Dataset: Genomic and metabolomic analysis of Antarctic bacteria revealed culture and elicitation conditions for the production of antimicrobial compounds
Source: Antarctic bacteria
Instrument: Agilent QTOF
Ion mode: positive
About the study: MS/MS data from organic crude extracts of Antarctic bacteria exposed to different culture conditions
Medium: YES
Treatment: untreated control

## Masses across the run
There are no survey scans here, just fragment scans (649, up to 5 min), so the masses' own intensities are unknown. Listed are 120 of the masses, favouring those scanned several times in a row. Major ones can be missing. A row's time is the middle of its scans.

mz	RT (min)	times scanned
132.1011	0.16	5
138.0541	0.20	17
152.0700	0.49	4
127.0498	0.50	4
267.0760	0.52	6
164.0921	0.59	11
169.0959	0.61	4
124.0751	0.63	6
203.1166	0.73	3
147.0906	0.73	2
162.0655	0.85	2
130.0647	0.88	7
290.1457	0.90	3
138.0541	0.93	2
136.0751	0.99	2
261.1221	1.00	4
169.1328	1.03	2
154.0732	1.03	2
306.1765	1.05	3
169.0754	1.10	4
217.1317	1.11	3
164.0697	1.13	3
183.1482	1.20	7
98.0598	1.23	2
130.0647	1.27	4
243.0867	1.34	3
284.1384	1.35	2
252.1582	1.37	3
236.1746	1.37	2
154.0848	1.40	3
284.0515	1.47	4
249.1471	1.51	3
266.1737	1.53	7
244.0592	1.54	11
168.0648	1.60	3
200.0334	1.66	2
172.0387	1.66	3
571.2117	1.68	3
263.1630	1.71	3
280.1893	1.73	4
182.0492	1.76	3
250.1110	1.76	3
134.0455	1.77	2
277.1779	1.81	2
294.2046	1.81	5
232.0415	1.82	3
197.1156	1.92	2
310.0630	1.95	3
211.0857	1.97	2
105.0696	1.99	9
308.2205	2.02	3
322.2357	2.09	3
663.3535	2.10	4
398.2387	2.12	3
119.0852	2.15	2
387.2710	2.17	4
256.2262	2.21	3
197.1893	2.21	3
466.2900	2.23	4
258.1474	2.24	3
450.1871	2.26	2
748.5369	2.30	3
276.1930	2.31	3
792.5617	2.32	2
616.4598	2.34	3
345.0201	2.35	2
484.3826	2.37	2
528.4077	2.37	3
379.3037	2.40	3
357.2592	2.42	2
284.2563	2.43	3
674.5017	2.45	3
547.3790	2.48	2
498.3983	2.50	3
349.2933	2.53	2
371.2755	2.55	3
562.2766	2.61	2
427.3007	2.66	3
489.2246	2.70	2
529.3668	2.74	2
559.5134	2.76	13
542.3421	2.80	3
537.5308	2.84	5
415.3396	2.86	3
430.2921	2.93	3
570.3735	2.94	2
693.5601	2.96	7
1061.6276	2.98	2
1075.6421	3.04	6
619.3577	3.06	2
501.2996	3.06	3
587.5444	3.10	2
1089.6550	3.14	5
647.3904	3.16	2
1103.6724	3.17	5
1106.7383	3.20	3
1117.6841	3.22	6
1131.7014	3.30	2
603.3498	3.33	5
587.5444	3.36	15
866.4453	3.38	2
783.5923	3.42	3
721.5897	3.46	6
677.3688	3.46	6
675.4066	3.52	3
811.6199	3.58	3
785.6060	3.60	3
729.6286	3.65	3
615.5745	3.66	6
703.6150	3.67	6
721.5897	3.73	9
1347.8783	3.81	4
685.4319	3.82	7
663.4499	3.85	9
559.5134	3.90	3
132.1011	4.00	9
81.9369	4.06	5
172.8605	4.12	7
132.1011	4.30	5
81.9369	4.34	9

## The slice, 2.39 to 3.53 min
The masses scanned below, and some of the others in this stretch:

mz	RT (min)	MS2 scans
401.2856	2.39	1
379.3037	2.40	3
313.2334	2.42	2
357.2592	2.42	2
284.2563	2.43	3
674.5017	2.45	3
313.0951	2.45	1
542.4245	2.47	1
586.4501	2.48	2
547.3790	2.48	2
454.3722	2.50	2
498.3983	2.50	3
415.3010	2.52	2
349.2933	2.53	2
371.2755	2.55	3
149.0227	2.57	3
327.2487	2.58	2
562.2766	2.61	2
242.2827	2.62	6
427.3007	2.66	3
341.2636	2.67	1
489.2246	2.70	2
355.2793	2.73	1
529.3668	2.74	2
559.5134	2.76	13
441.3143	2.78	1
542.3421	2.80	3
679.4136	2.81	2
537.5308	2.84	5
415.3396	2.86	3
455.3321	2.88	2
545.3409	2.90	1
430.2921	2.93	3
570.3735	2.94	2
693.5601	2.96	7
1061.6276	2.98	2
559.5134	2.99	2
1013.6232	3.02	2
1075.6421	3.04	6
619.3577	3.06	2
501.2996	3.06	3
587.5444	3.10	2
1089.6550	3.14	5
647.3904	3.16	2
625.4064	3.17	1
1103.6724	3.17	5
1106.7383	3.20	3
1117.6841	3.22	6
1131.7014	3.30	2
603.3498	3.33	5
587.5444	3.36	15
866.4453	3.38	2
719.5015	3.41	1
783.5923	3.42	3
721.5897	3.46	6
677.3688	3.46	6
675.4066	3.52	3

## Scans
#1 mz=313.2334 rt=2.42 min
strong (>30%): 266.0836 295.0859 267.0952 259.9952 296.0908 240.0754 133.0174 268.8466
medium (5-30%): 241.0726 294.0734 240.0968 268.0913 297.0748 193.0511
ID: Composition C16H34NaO4+; not identified further. This ion alone may not settle the call. Some main peaks are unassigned, so the spectrum may be mixed.

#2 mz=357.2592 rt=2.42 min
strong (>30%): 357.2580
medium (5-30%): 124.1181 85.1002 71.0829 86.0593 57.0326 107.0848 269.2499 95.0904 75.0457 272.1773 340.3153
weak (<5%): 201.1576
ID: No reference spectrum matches. No formula scored well. Small ions: 86.0593 C4H8NO+, 85.1002 C6H13+, 57.0326 C3H5O+.

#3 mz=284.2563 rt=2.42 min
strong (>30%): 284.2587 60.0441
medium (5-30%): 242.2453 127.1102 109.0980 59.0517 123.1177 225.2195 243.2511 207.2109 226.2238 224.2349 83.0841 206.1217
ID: Likely formula C17H33NO2 ([M+H]+, ion C17H34NO2+).
Fragment ions:
284.2587 = C17H34NO2+ (precursor)
242.2453 = C15H32NO+
225.2195 = C15H29O+
224.2349 = C15H30N+
207.2109 = C15H27+
127.1102 = C8H15O+
123.1177 = C9H15+
83.0841 = C6H11+
60.0441 = C2H6NO+
Possible structures for C17H33NO2 [M+H]+ (probability):
44% N-(14-oxopentadecyl)acetamide, CC(=O)CCCCCCCCCCCCCNC(C)=O
11% N-(15-oxopentadecyl)acetamide, CC(=O)NCCCCCCCCCCCCCCC=O
3% N-(13-methyl-12-oxotetradecyl)acetamide, CC(=O)NCCCCCCCCCCCC(=O)C(C)C
42% not listed

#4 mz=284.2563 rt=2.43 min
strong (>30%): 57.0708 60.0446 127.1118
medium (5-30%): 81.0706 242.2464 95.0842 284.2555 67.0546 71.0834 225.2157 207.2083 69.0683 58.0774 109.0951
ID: Likely formula C17H33NO2 ([M+H]+, ion C17H34NO2+).
Fragment ions:
284.2555 = C17H34NO2+ (precursor)
242.2464 = C15H32NO+
207.2083 = C15H27+
127.1118 = C8H15O+
95.0842 = C7H11+
81.0706 = C6H9+
69.0683 = C5H9+
67.0546 = C5H7+
60.0446 = C2H6NO+
57.0708 = C4H9+

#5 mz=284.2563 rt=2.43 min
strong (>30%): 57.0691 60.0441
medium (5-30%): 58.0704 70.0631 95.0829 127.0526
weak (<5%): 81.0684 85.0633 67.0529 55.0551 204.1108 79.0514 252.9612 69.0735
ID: Likely formula C17H33NO2 ([M+H]+, ion C17H34NO2+).
Fragment ions:
85.0633 = C5H9O+
81.0684 = C6H9+
60.0441 = C2H6NO+
57.0691 = C4H9+
Possible structures for C17H33NO2 [M+H]+ (probability):
9% N-(2-oxoethyl)pentadecanamide, CCCCCCCCCCCCCCC(=O)NCC=O
7% N-acetylpentadecanamide, CCCCCCCCCCCCCCC(=O)NC(C)=O
84% not listed

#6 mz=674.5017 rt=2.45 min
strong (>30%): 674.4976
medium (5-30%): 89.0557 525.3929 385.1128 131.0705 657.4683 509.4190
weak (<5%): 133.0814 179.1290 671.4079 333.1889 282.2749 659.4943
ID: Composition C33H72NO12+; not identified further. This scan alone may not settle the call.

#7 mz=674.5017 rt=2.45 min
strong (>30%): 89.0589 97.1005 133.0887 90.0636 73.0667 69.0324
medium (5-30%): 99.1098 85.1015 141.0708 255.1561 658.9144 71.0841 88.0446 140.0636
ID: Tentative composition C33H72NO12+.
Fragment ions:
255.1561 = C14H23O4+
141.0708 = C11H9+
97.1005 = C7H13+
89.0589 = C4H9O2+
85.1015 = C6H13+
71.0841 = C5H11+
69.0324 = C4H5O+

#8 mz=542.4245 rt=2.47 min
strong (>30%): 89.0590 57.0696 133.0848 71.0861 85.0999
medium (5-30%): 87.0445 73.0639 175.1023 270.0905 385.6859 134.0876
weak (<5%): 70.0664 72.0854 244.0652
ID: Tentatively CCCCCCCCCCCOCCOCCOCCOCCOCCOCCOCCOCCO or a related isomer (C27H56O9, [M+NH4]+).
Fragment ions:
133.0848 = C6H13O3+
89.0590 = C4H9O2+
87.0445 = C4H7O2+
85.0999 = C6H13+
73.0639 = C4H9O+
71.0861 = C5H11+
57.0696 = C4H9+

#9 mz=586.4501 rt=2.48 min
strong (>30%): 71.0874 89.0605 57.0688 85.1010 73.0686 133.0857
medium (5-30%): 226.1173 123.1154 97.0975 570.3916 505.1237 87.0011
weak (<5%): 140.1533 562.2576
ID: Likely formula C29H60O10 ([M+NH4]+, ion C29H64NO10+). Likely class: Organooxygen compounds.
Fragment ions:
133.0857 = C6H13O3+
123.1154 = C9H15+
89.0605 = C4H9O2+
85.1010 = C6H13+
57.0688 = C4H9+
Possible structures for C29H60O10 [M+NH4]+ (probability):
52% CCCCCCCCCCCOCCOCCOCCOCCOCCOCCOCCOCCOCCO
48% not listed

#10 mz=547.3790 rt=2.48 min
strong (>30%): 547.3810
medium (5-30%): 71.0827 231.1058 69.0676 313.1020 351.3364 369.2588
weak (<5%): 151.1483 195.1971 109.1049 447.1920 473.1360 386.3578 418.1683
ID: Appears at about the same time as scan 8, and the two masses fit one molecule, C27H56O9, as [M+NH4]+ there and [M+Na]+ here. The ion is then C27H56NaO9+.

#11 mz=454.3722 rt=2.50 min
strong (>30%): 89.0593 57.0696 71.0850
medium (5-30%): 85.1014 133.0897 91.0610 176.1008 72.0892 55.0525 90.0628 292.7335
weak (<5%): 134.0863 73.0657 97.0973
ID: Tentatively CCCCCCCCCCCOCCOCCOCCOCCOCCOCCO or a related isomer (C23H48O7, [M+NH4]+). Likely class: Organooxygen compounds.
Fragment ions:
89.0593 = C4H9O2+
85.1014 = C6H13+
71.0850 = C5H11+
57.0696 = C4H9+
55.0525 = C4H7+

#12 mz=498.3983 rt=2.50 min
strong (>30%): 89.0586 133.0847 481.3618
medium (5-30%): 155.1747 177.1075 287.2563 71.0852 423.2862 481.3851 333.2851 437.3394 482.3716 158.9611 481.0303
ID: Tentative composition C25H56NO8+. This scan alone may not settle the call.

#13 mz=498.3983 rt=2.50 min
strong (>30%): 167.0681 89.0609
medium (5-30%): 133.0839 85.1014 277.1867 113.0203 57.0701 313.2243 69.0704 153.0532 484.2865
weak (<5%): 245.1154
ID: Likely formula C25H52O8 ([M+NH4]+, ion C25H56NO8+). Likely class: Organooxygen compounds. This scan alone may not settle the call.
Fragment ions:
167.0681 = C9H11O3+
153.0532 = C8H9O3+
133.0839 = C6H13O3+
89.0609 = C4H9O2+
85.1014 = C6H13+
69.0704 = C5H9+
57.0701 = C4H9+
Possible structures for C25H52O8 [M+NH4]+ (probability):
42% CCCCCCCCCCCOCCOCCOCCOCCOCCOCCOCCO
58% not listed

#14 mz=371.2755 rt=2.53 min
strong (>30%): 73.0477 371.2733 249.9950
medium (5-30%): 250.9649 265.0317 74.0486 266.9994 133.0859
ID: Composition C19H40NaO5+; not identified further. This ion alone may not settle the call. Some main peaks are unassigned, so the spectrum may be mixed.

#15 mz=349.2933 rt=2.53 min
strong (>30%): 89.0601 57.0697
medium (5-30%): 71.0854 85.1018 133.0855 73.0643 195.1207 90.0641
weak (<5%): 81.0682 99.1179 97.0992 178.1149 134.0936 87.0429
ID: Likely 2-[2-[2-(2-undecoxyethoxy)ethoxy]ethoxy]ethanol, CCCCCCCCCCCOCCOCCOCCOCCO or a close isomer (C19H40O5, [M+H]+).
Fragment ions:
195.1207 = C8H19O5+
99.1179 = C7H15+
97.0992 = C7H13+
85.1018 = C6H13+
81.0682 = C6H9+
73.0643 = C4H9O+
71.0854 = C5H11+
57.0697 = C4H9+

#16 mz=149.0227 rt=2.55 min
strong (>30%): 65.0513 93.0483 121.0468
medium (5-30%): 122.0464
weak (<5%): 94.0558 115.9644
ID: Tentative composition C8H5O3+. This scan alone may not settle the call. Some main peaks are unassigned, so the spectrum may be mixed.

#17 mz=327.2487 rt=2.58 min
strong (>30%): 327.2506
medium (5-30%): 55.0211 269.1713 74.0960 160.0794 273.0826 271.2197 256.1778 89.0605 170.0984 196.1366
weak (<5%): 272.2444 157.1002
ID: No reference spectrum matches. No formula scored well. Small ions: 89.0605 C4H9O2+, 74.0960 C4H12N+.

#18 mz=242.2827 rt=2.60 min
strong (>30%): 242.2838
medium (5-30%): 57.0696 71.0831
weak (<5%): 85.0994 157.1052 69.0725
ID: Composition C16H36N+; not identified further.
Fragment ions:
242.2838 = C16H36N+ (precursor)
85.0994 = C6H13+
57.0696 = C4H9+

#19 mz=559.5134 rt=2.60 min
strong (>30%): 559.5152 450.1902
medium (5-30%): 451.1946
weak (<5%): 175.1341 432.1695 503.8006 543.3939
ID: Composition C34H68N2NaO2+; not identified further. This ion alone may not settle the call.

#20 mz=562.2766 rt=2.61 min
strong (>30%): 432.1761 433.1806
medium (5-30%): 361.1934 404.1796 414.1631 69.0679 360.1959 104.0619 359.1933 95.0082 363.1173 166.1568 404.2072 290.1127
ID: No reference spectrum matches. Candidate ion formulas, none certain: C31H41NNaO7+, score 0.08.

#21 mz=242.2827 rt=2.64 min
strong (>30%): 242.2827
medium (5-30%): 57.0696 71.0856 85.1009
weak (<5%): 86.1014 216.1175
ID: Composition C16H36N+; not identified further. Likely class: Organonitrogen compounds.
Fragment ions:
242.2827 = C16H36N+ (precursor)
85.1009 = C6H13+
71.0856 = C5H11+
57.0696 = C4H9+

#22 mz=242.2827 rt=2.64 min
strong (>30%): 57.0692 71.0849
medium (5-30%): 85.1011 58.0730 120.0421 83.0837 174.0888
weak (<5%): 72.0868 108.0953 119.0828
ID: Composition C16H36N+; not identified further. Likely class: Organonitrogen compounds.
Fragment ions:
85.1011 = C6H13+
83.0837 = C6H11+
71.0849 = C5H11+
57.0692 = C4H9+

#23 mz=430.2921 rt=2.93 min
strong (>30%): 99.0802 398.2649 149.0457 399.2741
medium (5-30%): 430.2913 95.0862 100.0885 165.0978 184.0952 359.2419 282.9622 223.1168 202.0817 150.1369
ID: Tentative composition C26H40NO4+. This scan alone may not settle the call.
Fragment ions:
430.2913 = C26H40NO4+ (precursor)
398.2649 = C25H36NO3+
184.0952 = C9H14NO3+
99.0802 = C6H11O+
95.0862 = C7H11+

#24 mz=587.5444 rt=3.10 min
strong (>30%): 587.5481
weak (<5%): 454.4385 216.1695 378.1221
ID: Likely formula C36H72N2O2 ([M+Na]+, ion C36H72N2NaO2+). This ion alone may not settle the call.
Fragment ions:
587.5481 = C36H72N2NaO2+ (precursor)
454.4385 = C30H57NNa+
216.1695 = C13H23NNa+

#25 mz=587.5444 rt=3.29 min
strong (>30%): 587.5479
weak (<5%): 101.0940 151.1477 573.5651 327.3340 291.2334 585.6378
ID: Composition C36H72N2NaO2+; not identified further. This ion alone may not settle the call.

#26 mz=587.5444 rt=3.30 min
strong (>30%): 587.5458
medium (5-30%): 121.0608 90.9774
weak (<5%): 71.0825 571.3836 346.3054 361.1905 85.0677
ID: Likely formula C36H72N2O2 ([M+Na]+, ion C36H72N2NaO2+). This ion alone may not settle the call.
Fragment ions:
587.5458 = C36H72N2NaO2+ (precursor)
346.3054 = C21H41NNaO+
121.0608 = C6H10NaO+

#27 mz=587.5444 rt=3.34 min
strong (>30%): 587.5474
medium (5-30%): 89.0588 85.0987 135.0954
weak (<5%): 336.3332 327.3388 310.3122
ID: Composition C36H72N2NaO2+; not identified further. This ion alone may not settle the call.

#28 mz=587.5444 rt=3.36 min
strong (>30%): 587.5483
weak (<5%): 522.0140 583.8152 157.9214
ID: Composition C36H72N2NaO2+; not identified further. This ion alone may not settle the call.

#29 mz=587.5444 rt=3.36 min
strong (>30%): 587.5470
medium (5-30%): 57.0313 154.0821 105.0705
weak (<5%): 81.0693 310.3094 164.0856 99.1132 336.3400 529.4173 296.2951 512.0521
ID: Composition C36H72N2NaO2+; not identified further. This ion alone may not settle the call.
Fragment ions:
587.5470 = C36H72N2NaO2+ (precursor)
310.3094 = C20H40NO+
296.2951 = C19H38NO+
154.0821 = C6H13NNaO2+
105.0705 = C8H9+
81.0693 = C6H9+

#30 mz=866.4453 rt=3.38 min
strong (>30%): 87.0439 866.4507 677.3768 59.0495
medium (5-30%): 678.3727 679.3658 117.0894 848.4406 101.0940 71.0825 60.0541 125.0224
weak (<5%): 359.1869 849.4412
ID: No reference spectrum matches. No formula scored well. Mass differences fit H2O to 848.4406. Small ions: 87.0439 C4H7O2+, 59.0495 C3H7O+.

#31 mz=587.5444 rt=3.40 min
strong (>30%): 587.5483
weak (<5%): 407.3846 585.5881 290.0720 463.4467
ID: Tentatively N-[2-(hexadecanoylamino)ethyl]octadecanamide, CCCCCCCCCCCCCCCCCC(=O)NCCNC(=O)CCCCCCCCCCCCCCC or a related isomer (C36H72N2O2, [M+Na]+). This ion alone may not settle the call.

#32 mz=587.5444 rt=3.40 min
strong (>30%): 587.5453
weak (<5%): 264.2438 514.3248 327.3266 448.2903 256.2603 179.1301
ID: Tentative composition C36H72N2NaO2+. This ion alone may not settle the call.
Fragment ions:
587.5453 = C36H72N2NaO2+ (precursor)
327.3266 = C21H43O2+
256.2603 = C16H34NO+

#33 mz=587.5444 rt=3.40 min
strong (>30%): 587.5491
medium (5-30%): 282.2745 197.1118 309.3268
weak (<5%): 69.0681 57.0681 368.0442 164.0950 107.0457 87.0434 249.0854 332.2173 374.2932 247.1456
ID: Composition C36H72N2NaO2+; not identified further. This ion alone may not settle the call.

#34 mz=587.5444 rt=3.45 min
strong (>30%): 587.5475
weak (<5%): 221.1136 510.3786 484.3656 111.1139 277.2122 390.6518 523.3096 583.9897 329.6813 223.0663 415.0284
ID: Composition C36H72N2NaO2+; not identified further. This ion alone may not settle the call.

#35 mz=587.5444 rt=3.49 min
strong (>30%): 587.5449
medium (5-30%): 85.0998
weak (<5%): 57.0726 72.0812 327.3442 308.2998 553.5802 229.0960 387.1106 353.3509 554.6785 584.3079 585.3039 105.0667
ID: Composition C36H72N2NaO2+; not identified further. This ion alone may not settle the call.

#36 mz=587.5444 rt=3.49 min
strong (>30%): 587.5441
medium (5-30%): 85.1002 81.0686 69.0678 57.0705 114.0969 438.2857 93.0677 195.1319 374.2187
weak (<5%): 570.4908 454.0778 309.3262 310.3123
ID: Tentative composition C36H72N2NaO2+. This ion alone may not settle the call.

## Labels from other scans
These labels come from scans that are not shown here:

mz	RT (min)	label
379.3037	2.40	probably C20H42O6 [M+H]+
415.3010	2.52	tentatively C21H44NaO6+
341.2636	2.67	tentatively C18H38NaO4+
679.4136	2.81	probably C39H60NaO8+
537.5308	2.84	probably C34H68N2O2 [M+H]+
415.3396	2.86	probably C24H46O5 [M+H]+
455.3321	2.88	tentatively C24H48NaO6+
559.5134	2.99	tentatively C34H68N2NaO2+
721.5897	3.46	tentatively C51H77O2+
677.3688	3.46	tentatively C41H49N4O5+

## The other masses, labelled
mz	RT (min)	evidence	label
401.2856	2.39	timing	probably [M+Na]+ of the molecule that gives 379.3037 (C20H42O6)
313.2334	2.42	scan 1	probably C16H34NaO4+ (the spectrum may be mixed)
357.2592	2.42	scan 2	unlabelled
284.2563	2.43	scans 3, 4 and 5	probably C17H33NO2 [M+H]+
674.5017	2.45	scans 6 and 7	probably C33H72NO12+
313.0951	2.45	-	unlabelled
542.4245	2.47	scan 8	tentatively CCCCCCCCCCCOCCOCCOCCOCCOCCOCCOCCOCCO or an isomer, C27H56O9 [M+NH4]+, usually a lab contaminant
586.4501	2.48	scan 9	probably C29H60O10 [M+NH4]+
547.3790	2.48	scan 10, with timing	probably [M+Na]+ of the molecule that gives 542.4245 (tentatively CCCCCCCCCCCOCCOCCOCCOCCOCCOCCOCCOCCO or an isomer), usually a lab contaminant
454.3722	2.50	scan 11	tentatively CCCCCCCCCCCOCCOCCOCCOCCOCCOCCO or an isomer, C23H48O7 [M+NH4]+, usually a lab contaminant
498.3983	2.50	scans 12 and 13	probably C25H52O8 [M+NH4]+
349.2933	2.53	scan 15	likely 2-[2-[2-(2-undecoxyethoxy)ethoxy]ethoxy]ethanol or an isomer, C19H40O5 [M+H]+, usually a lab contaminant
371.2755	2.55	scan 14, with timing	probably [M+Na]+ of the molecule that gives 349.2933 (C19H40O5), usually a lab contaminant
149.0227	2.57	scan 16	tentatively C8H5O3+ (the spectrum may be mixed)
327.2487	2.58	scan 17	unlabelled
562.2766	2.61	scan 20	unlabelled
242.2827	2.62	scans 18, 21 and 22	C16H36N+
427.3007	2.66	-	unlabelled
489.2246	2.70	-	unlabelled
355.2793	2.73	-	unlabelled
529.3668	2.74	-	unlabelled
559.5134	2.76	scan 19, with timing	probably [M+Na]+ of the molecule that gives 537.5308 (C34H68N2O2)
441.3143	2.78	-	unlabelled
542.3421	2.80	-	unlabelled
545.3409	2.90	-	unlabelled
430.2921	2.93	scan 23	tentatively C26H40NO4+
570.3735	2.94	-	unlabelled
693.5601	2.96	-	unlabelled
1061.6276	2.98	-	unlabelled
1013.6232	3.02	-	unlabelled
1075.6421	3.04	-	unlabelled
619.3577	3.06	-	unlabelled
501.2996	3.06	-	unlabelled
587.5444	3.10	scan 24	probably C36H72N2O2 [M+Na]+
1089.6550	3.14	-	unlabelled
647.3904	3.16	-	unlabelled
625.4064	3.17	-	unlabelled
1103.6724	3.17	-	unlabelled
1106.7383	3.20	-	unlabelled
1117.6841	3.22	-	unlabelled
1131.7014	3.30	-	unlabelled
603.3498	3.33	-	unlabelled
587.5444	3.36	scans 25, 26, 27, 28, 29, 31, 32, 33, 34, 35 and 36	tentatively N-[2-(hexadecanoylamino)ethyl]octadecanamide or an isomer, C36H72N2O2 [M+Na]+, usually a lab contaminant
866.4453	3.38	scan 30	unlabelled
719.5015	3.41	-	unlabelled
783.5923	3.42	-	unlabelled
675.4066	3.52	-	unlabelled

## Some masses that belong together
- At 2.40 min, 2 masses probably come from one molecule, C20H42O6: 379.3037 [M+H]+ and 401.2856 [M+Na]+.
- At 2.47 min, 2 masses probably come from one molecule, tentatively CCCCCCCCCCCOCCOCCOCCOCCOCCOCCOCCOCCO or an isomer (C27H56O9), usually a lab contaminant: 542.4245 [M+NH4]+ and 547.3790 [M+Na]+.
- At 2.53 min, 2 masses probably come from one molecule, likely 2-[2-[2-(2-undecoxyethoxy)ethoxy]ethoxy]ethanol or an isomer (C19H40O5), usually a lab contaminant: 349.2933 [M+H]+ and 371.2755 [M+Na]+.
- At 2.84 min, 2 masses probably come from one molecule, C34H68N2O2: 537.5308 [M+H]+ and 559.5134 [M+Na]+.